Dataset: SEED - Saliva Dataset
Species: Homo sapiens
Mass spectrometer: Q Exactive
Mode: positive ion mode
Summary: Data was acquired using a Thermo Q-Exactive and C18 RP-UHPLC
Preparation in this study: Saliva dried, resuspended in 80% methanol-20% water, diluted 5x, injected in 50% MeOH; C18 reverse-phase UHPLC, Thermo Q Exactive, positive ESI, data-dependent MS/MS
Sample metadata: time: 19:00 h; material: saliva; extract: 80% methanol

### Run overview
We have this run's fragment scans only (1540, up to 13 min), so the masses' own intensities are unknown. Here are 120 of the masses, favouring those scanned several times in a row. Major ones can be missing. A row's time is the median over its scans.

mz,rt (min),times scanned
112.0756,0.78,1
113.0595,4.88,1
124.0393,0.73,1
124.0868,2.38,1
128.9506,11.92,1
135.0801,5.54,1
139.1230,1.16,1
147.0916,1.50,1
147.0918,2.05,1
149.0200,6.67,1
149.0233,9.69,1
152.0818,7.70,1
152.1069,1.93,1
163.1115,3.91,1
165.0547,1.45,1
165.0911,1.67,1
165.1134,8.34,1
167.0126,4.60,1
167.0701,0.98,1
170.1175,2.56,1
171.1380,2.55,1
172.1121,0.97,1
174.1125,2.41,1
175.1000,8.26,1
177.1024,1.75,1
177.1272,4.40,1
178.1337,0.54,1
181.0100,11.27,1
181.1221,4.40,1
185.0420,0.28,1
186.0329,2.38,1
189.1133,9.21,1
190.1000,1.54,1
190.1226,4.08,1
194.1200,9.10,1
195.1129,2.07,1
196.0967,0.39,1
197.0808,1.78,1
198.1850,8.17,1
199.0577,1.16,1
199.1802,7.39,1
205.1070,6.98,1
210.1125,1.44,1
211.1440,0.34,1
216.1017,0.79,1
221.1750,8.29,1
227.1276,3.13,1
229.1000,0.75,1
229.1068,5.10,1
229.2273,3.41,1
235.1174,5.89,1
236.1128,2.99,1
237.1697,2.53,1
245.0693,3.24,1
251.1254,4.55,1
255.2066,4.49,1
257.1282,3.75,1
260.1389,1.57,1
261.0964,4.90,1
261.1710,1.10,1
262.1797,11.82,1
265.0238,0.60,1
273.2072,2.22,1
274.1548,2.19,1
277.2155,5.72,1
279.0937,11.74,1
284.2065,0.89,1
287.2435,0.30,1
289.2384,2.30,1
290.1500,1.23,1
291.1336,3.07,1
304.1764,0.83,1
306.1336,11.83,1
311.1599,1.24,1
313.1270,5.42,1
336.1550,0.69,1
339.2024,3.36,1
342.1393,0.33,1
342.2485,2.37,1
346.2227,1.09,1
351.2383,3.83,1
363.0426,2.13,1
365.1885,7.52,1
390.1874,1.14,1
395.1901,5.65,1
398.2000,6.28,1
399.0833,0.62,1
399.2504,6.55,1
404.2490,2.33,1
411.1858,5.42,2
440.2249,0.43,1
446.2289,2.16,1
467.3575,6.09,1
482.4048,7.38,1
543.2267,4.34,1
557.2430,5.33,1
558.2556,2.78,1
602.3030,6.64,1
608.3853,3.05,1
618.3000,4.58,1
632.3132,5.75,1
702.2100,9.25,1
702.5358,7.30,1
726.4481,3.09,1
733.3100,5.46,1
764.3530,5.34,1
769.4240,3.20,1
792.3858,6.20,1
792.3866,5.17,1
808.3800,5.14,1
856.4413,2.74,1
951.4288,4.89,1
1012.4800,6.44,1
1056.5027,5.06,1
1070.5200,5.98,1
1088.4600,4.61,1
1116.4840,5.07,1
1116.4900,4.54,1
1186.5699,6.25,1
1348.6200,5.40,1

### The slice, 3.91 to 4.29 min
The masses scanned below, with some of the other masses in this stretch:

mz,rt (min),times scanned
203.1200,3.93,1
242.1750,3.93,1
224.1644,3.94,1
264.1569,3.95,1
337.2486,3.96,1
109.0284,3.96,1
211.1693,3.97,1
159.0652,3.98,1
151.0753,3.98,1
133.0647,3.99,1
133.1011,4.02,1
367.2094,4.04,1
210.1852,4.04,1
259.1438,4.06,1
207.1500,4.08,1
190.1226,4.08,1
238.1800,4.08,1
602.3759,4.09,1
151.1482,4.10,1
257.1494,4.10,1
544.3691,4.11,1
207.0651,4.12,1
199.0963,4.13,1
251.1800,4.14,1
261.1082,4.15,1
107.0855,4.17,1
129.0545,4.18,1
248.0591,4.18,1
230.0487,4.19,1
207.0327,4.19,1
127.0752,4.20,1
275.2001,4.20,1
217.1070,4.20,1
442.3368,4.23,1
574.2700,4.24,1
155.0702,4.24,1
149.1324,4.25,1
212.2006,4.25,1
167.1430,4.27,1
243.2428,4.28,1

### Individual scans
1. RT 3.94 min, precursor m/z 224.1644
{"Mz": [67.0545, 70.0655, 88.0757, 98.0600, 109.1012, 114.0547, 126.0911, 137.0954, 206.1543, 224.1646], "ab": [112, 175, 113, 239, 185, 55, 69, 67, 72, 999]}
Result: Ion formula C13H22NO2+; adduct and structure open. Confidence 0.98.
Peaks:
67.0545 = C5H7+
70.0655 = C4H8N+
88.0757 = C4H10NO+
98.0600 = C5H8NO+
109.1012 = C8H13+
114.0547 = C5H8NO2+
126.0911 = C7H12NO+
137.0954 = C9H13O+
206.1543 = C13H20NO+
224.1646 = C13H22NO2+ (precursor)

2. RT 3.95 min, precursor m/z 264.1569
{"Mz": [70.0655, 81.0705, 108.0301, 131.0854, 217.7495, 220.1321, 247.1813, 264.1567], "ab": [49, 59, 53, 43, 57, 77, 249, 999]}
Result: Ion formula C13H23NNaO3+; adduct and structure open. This ion alone may not settle the call.

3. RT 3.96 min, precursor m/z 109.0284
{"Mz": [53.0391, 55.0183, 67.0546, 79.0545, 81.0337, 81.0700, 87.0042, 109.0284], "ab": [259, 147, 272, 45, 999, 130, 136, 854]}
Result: Ion formula C6H5O2+; adduct and structure open. Confidence 1.00.
Peaks:
53.0391 = C4H5+
55.0183 = C3H3O+
81.0337 = C5H5O+
109.0284 = C6H5O2+ (precursor)
Ranked candidates:
1,4-benzoquinone, O=C1C=CC(=O)C=C1 as [M+H]+: 27%
5-Hydroxymethyl-2-furancarboxaldehyde, O=Cc1ccc(CO)o1 as [M+H-H2O]+: 10%
1,2-Benzoquinone, O=C1C=CC=CC1=O as [M+H]+: 6%
other: 57%

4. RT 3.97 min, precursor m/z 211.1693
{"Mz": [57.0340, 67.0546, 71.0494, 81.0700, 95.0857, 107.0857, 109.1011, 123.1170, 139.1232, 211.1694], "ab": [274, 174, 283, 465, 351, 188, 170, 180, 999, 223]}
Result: Tentative composition C13H23O2+. Confidence 0.87.
Peaks:
57.0340 = C3H5O+
67.0546 = C5H7+
71.0494 = C4H7O+
81.0700 = C6H9+
95.0857 = C7H11+
107.0857 = C8H11+
109.1011 = C8H13+
123.1170 = C9H15+
211.1694 = C13H23O2+ (precursor)

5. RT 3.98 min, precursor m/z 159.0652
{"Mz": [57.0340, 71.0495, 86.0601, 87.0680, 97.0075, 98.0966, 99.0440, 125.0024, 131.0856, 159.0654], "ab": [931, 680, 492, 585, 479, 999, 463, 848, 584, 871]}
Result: Precursor loses C2H4O2 to 99.0440. Small ions: 99.0440 C5H7O2+, 86.0601 C4H8NO+, 71.0495 C4H7O+, 57.0340 C3H5O+. No formula scored well. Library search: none.

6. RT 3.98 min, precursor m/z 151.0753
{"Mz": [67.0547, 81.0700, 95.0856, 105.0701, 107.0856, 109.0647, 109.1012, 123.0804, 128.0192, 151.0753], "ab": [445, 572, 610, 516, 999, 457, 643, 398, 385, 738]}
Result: Ion formula C9H11O2+; adduct and structure open. Confidence 1.00.
Peaks:
67.0547 = C5H7+
81.0700 = C6H9+
95.0856 = C7H11+
105.0701 = C8H9+
107.0856 = C8H11+
109.0647 = C7H9O+
123.0804 = C8H11O+
151.0753 = C9H11O2+ (precursor)

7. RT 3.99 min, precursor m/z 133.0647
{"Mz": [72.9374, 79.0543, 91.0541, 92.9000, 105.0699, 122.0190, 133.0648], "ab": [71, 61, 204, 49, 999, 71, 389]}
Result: Ion formula C9H9O+; adduct and structure open. Confidence 1.00.
Peaks:
79.0543 = C6H7+
91.0541 = C7H7+
105.0699 = C8H9+
133.0648 = C9H9O+ (precursor)

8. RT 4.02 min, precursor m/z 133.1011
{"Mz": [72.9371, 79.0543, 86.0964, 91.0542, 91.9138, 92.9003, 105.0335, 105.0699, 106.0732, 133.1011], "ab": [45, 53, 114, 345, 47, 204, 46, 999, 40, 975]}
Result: Precursor loses C2H4 to 105.0699, C3H6 to 91.0542. Small ions: 105.0699 C8H9+, 91.0542 C7H7+, 79.0543 C6H7+. Often a marker: 91.0542 (benzyl or tropylium); isomers are possible. No formula scored well. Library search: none.

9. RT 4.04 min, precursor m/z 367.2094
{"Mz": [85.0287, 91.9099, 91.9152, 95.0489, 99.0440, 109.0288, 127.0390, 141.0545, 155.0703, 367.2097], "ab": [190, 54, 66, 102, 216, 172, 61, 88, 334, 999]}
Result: Small ions: 155.0703 C8H11O3+, 141.0545 C7H9O3+, 127.0390 C6H7O3+, 109.0288 C6H5O2+, 99.0440 C5H7O2+, 85.0287 C4H5O2+. Tentative formulas, best first: C18H32NaO6+ 0.08. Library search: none.

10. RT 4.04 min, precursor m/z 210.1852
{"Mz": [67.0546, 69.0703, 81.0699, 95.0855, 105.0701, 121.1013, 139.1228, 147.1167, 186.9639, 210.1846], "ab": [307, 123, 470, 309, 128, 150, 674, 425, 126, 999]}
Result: Tentative composition C13H24NO+. Confidence 0.60.
Peaks:
67.0546 = C5H7+
69.0703 = C5H9+
81.0699 = C6H9+
95.0855 = C7H11+
105.0701 = C8H9+
121.1013 = C9H13+
147.1167 = C11H15+
210.1846 = C13H24NO+ (precursor)
Ranked candidates for C13H23NO [M+H]+:
SW-B, CCCCC(C)C=C(C)C=C(C)C(N)=O: 8%
Labienoxime, C=CC(C)=CCC(C)(C)C(=NO)C(C)C: 7%
CC1CC2C3CCC(C)(C3(C)C)C2(N)O1: 4%
CCC(=NO)C1CC2(C)CCC1C2(C)C: 3%
other: 78%

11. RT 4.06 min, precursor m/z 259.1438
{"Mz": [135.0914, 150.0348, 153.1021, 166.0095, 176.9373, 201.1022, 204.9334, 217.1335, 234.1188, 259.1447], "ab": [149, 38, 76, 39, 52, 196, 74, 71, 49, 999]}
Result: Tentative composition C15H19N2O2+. Confidence 0.83.
Peaks:
135.0914 = C8H11N2+
153.1021 = C8H13N2O+
201.1022 = C12H13N2O+
217.1335 = C13H17N2O+
259.1447 = C15H19N2O2+ (precursor)

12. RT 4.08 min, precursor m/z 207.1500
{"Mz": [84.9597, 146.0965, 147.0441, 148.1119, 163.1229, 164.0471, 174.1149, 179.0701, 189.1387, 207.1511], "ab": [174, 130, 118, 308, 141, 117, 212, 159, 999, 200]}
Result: Tentative composition C12H19N2O+. The call may need more than this one scan. Confidence 0.79.
Peaks:
146.0965 = C10H12N+
148.1119 = C10H14N+
163.1229 = C10H15N2+
174.1149 = C11H14N2+•
189.1387 = C12H17N2+
207.1511 = C12H19N2O+ (precursor)

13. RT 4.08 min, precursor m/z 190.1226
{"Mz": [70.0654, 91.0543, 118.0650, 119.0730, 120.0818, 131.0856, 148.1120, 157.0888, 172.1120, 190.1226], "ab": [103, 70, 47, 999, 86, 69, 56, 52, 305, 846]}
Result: Ion formula C12H16NO+; adduct and structure open. Confidence 0.99.
Peaks:
70.0654 = C4H8N+
91.0543 = C7H7+
118.0650 = C8H8N+
119.0730 = C8H9N+•
120.0818 = C8H10N+
131.0856 = C10H11+
148.1120 = C10H14N+
172.1120 = C12H14N+
190.1226 = C12H16NO+ (precursor)
Ranked candidates for C12H17NO2 [M+H-H2O]+:
CC(=O)C(C)NCC(O)c1ccccc1 (in silico): 16%
other: 84%

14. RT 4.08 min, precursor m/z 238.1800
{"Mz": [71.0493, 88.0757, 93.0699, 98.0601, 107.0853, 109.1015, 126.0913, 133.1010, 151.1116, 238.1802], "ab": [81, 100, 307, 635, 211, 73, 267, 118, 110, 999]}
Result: Ion formula C14H24NO2+; adduct and structure open. Confidence 0.99.
Peaks:
71.0493 = C4H7O+
88.0757 = C4H10NO+
93.0699 = C7H9+
98.0601 = C5H8NO+
107.0853 = C8H11+
109.1015 = C8H13+
126.0913 = C7H12NO+
133.1010 = C10H13+
151.1116 = C10H15O+
238.1802 = C14H24NO2+ (precursor)

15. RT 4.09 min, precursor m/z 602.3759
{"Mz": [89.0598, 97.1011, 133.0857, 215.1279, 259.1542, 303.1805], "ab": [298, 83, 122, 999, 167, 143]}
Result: Ion C27H56NO13+, likely [M+NH4]+ of C27H52O13; structure open. Confidence 0.96.
Peaks:
89.0598 = C4H9O2+
97.1011 = C7H13+
133.0857 = C6H13O3+
215.1279 = C11H19O4+
259.1542 = C13H23O5+
303.1805 = C15H27O6+
Ranked candidates for C27H52O13 [M+NH4]+:
O=C(O)CCCCCCCC(=O)OCCOCCOCCOCCOCCOCCOCCOCCOCCO (in silico): 15%
O=C(CCCCCCCC(=O)OCCOCCOCCOCCOCCO)OCCOCCOCCOCCO (in silico): 7%
other: 78%

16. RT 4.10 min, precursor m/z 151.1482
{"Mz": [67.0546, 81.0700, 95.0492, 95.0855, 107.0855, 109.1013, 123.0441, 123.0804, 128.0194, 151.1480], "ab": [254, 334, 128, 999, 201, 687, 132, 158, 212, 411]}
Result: Ion formula C11H19+; adduct and structure open. Confidence 1.00.
Peaks:
67.0546 = C5H7+
81.0700 = C6H9+
95.0855 = C7H11+
107.0855 = C8H11+
109.1013 = C8H13+
151.1480 = C11H19+ (precursor)

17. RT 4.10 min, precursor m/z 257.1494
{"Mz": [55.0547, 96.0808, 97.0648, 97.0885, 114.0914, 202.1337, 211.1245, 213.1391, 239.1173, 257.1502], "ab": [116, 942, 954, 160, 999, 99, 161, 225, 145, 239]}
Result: Tentative composition C12H21N2O4+. Confidence 0.64.
Peaks:
55.0547 = C4H7+
96.0808 = C6H10N+
97.0648 = C6H9O+
114.0914 = C6H12NO+
257.1502 = C12H21N2O4+ (precursor)

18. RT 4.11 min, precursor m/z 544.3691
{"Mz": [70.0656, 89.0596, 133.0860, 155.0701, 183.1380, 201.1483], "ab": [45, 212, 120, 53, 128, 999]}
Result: Ion C25H54NO11+, likely [M+NH4]+ of C25H50O11; structure open. Confidence 0.98.
Peaks:
89.0596 = C4H9O2+
133.0860 = C6H13O3+
155.0701 = C8H11O3+
183.1380 = C11H19O2+
201.1483 = C11H21O3+
Ranked candidates for C25H50O11 [M+NH4]+:
O=C(CCCCCCCCO)OCCOCCOCCOCCOCCOCCOCCOCCO (in silico): 19%
other: 81%

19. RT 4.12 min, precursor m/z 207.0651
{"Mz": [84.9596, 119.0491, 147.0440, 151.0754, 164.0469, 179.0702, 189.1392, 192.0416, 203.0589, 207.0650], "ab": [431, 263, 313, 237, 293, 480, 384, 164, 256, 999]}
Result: Ion formula C11H11O4+; adduct and structure open. Confidence 1.00.
Peaks:
119.0491 = C8H7O+
147.0440 = C9H7O2+
151.0754 = C9H11O2+
164.0469 = C9H8O3+•
179.0702 = C10H11O3+
192.0416 = C10H8O4+•
207.0650 = C11H11O4+ (precursor)

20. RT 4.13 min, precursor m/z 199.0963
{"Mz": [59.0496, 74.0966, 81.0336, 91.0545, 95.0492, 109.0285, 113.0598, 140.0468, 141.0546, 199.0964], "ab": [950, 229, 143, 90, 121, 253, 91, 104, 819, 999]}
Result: Ion formula C10H15O4+; adduct and structure open. Confidence 0.99.
Peaks:
59.0496 = C3H7O+
81.0336 = C5H5O+
91.0545 = C7H7+
95.0492 = C6H7O+
109.0285 = C6H5O2+
113.0598 = C6H9O2+
140.0468 = C7H8O3+•
141.0546 = C7H9O3+
199.0964 = C10H15O4+ (precursor)

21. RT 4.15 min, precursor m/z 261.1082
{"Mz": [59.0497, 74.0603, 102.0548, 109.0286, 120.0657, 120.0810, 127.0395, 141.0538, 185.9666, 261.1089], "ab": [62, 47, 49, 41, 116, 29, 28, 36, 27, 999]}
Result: Tentative composition C10H17N2O6+. Confidence 0.51.
Peaks:
59.0497 = C3H7O+
74.0603 = C3H8NO+
102.0548 = C4H8NO2+
109.0286 = C6H5O2+
120.0657 = C4H10NO3+
120.0810 = C8H10N+
127.0395 = C6H7O3+
141.0538 = C7H9O3+
261.1089 = C10H17N2O6+ (precursor)

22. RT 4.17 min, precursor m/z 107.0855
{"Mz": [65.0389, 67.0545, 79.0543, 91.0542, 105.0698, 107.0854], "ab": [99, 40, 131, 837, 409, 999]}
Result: Ion formula C8H11+; adduct and structure open. Confidence 1.00.
Peaks:
65.0389 = C5H5+
67.0545 = C5H7+
79.0543 = C6H7+
91.0542 = C7H7+
107.0854 = C8H11+ (precursor)

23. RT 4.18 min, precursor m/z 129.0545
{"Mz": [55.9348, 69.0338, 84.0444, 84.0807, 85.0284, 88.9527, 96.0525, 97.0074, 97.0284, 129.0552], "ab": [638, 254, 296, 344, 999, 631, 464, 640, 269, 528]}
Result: Precursor loses CH4O to 97.0284, C2H4O2 to 69.0338. Small ions: 97.0284 C5H5O2+, 85.0284 C4H5O2+, 84.0444 C4H6NO+, 69.0338 C4H5O+. Often a marker: 84.0444 (glutamate or glutamine fragment); isomers are possible. No formula scored well. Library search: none.

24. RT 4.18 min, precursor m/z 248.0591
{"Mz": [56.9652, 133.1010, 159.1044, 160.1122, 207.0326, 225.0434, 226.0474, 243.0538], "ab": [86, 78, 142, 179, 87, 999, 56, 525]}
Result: Reads as siloxane background ion. Confidence 0.95.

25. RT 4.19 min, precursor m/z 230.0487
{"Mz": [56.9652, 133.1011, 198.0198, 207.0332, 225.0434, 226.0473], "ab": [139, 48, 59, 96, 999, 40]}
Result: Reads as siloxane background ion. Confidence 0.95.

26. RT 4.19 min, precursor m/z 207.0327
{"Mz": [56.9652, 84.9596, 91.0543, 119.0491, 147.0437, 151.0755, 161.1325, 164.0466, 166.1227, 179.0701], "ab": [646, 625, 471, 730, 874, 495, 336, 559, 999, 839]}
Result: Reads as calcium adduct ion (CaC9H11O3+). Confidence 0.65.

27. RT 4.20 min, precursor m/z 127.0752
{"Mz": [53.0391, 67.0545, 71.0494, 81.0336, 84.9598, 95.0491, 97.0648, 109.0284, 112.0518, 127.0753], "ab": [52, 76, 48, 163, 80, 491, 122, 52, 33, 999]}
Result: Ion formula C7H11O2+; adduct and structure open. Possibly formed in the source. Confidence 0.99.
Peaks:
53.0391 = C4H5+
67.0545 = C5H7+
71.0494 = C4H7O+
81.0336 = C5H5O+
95.0491 = C6H7O+
97.0648 = C6H9O+
127.0753 = C7H11O2+ (precursor)

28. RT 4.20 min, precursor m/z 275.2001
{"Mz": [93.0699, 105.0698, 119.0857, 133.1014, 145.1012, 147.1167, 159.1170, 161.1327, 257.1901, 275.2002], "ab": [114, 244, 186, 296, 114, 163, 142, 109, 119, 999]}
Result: Ion formula C18H27O2+; adduct and structure open. Confidence 1.00. Class: Fatty Acyls.
Peaks:
93.0699 = C7H9+
105.0698 = C8H9+
119.0857 = C9H11+
133.1014 = C10H13+
145.1012 = C11H13+
147.1167 = C11H15+
159.1170 = C12H15+
161.1327 = C12H17+
257.1901 = C18H25O+
275.2002 = C18H27O2+ (precursor)

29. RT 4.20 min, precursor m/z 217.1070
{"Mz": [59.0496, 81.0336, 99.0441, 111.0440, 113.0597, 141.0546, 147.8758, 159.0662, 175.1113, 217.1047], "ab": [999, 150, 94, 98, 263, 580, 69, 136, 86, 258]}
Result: Ion C10H17O5+, likely [M+H]+ of C10H16O5; structure open. This scan alone may not settle the call. Confidence 0.77.
Peaks:
59.0496 = C3H7O+
81.0336 = C5H5O+
99.0441 = C5H7O2+
111.0440 = C6H7O2+
113.0597 = C6H9O2+
141.0546 = C7H9O3+
217.1047 = C10H17O5+ (precursor)

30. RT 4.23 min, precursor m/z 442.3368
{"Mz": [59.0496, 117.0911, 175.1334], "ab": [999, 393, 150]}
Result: [M+NH4]+ of C21H44O8, probably PPG (7), CC(O)COC(C)COC(C)COC(C)COC(C)COC(C)COC(C)CO. Confidence 0.84.
Peaks:
59.0496 = C3H7O+
117.0911 = C6H13O2+
175.1334 = C9H19O3+
Ranked candidates for C21H44O8 [M+NH4]+:
PPG (7), CC(O)COC(C)COC(C)COC(C)COC(C)COC(C)COC(C)CO: 84%
CC(O)COCC(C)OCC(C)OCC(C)OCC(C)OCC(C)OCC(C)O: 3%
other: 13%

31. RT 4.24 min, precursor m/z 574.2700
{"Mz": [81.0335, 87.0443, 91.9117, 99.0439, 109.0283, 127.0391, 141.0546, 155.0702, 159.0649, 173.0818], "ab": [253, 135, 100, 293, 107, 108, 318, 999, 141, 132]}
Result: Ion C23H44NO15+, likely [M+NH4]+ of C23H40O15; structure open. Confidence 0.79.
Peaks:
81.0335 = C5H5O+
87.0443 = C4H7O2+
99.0439 = C5H7O2+
109.0283 = C6H5O2+
127.0391 = C6H7O3+
141.0546 = C7H9O3+
155.0702 = C8H11O3+
159.0649 = C7H11O4+
173.0818 = C8H13O4+

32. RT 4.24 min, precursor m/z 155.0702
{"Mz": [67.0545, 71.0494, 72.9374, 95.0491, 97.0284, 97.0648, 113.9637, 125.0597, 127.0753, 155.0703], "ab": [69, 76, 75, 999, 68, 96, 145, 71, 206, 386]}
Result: Level 3: related to the [M+H]+ ion of 3,4-Dimethoxy-5-hydroxybenzaldehyde, COc1cc(C=O)cc(O)c1OC, with -CO (-27.9949 Da). 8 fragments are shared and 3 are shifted. So [M+H]+ of C8H10O3. The formula is firmer than the structure.
Peaks:
67.0545 = C5H7+
95.0491 = C6H7O+
97.0284 = C5H5O2+
127.0753 = C7H11O2+
155.0703 = C8H11O3+ (precursor)

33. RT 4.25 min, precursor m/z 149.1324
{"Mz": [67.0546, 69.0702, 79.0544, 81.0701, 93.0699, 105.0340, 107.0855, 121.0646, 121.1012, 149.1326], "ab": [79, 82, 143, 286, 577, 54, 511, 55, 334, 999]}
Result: Ion formula C11H17+; adduct and structure open. Confidence 1.00.
Peaks:
67.0546 = C5H7+
69.0702 = C5H9+
79.0544 = C6H7+
81.0701 = C6H9+
93.0699 = C7H9+
107.0855 = C8H11+
121.1012 = C9H13+
149.1326 = C11H17+ (precursor)

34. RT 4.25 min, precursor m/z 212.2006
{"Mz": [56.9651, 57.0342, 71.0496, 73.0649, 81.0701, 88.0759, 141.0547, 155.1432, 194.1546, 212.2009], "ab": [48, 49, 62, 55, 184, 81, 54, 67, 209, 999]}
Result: Ion C13H26NO+, likely [M+H]+ of C13H25NO; structure open. Confidence 0.80.
Peaks:
57.0342 = C3H5O+
71.0496 = C4H7O+
73.0649 = C4H9O+
81.0701 = C6H9+
88.0759 = C4H10NO+
155.1432 = C10H19O+
212.2009 = C13H26NO+ (precursor)

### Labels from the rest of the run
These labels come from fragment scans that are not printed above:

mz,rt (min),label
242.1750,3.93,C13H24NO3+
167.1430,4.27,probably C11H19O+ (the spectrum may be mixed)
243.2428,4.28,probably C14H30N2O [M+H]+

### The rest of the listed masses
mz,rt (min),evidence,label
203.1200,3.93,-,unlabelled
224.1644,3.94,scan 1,C13H22NO2+
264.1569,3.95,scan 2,probably C13H23NNaO3+
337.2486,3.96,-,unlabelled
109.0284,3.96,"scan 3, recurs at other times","C6H5O2+ (perhaps background, or a peak's tail)"
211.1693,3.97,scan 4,tentatively C13H23O2+
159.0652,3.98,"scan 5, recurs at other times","unlabelled (perhaps background, or a peak's tail)"
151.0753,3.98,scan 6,C9H11O2+
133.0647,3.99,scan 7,C9H9O+
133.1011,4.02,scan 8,unlabelled
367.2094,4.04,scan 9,unlabelled
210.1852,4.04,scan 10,tentatively C13H24NO+
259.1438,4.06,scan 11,tentatively C15H19N2O2+
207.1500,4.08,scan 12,tentatively C12H19N2O+
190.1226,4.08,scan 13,C12H16NO+
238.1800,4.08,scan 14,C14H24NO2+
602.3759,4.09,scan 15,probably C27H52O13 [M+NH4]+
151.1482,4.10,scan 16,C11H19+
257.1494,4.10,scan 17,tentatively C12H21N2O4+
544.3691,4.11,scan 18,probably C25H50O11 [M+NH4]+
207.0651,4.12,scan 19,C11H11O4+
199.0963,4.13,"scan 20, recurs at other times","C10H15O4+ (perhaps background, or a peak's tail)"
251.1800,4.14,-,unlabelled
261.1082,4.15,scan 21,tentatively C10H17N2O6+
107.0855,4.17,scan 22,C8H11+
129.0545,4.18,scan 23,unlabelled
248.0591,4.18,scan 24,probably a siloxane background ion
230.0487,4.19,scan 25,probably a siloxane background ion
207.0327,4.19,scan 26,probably a calcium adduct ion
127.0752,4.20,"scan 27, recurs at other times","C7H11O2+ (perhaps background, or a peak's tail)"
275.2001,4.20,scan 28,C18H27O2+
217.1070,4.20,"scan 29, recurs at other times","probably C10H16O5 [M+H]+ (perhaps background, or a peak's tail)"
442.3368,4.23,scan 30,"likely PPG (7), C21H44O8 [M+NH4]+, usually a lab contaminant"
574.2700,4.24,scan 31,probably C23H40O15 [M+NH4]+
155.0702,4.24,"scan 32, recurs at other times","probably C8H10O3 [M+H]+ (perhaps background, or a peak's tail)"
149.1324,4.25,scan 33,C11H17+
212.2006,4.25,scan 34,probably C13H25NO [M+H]+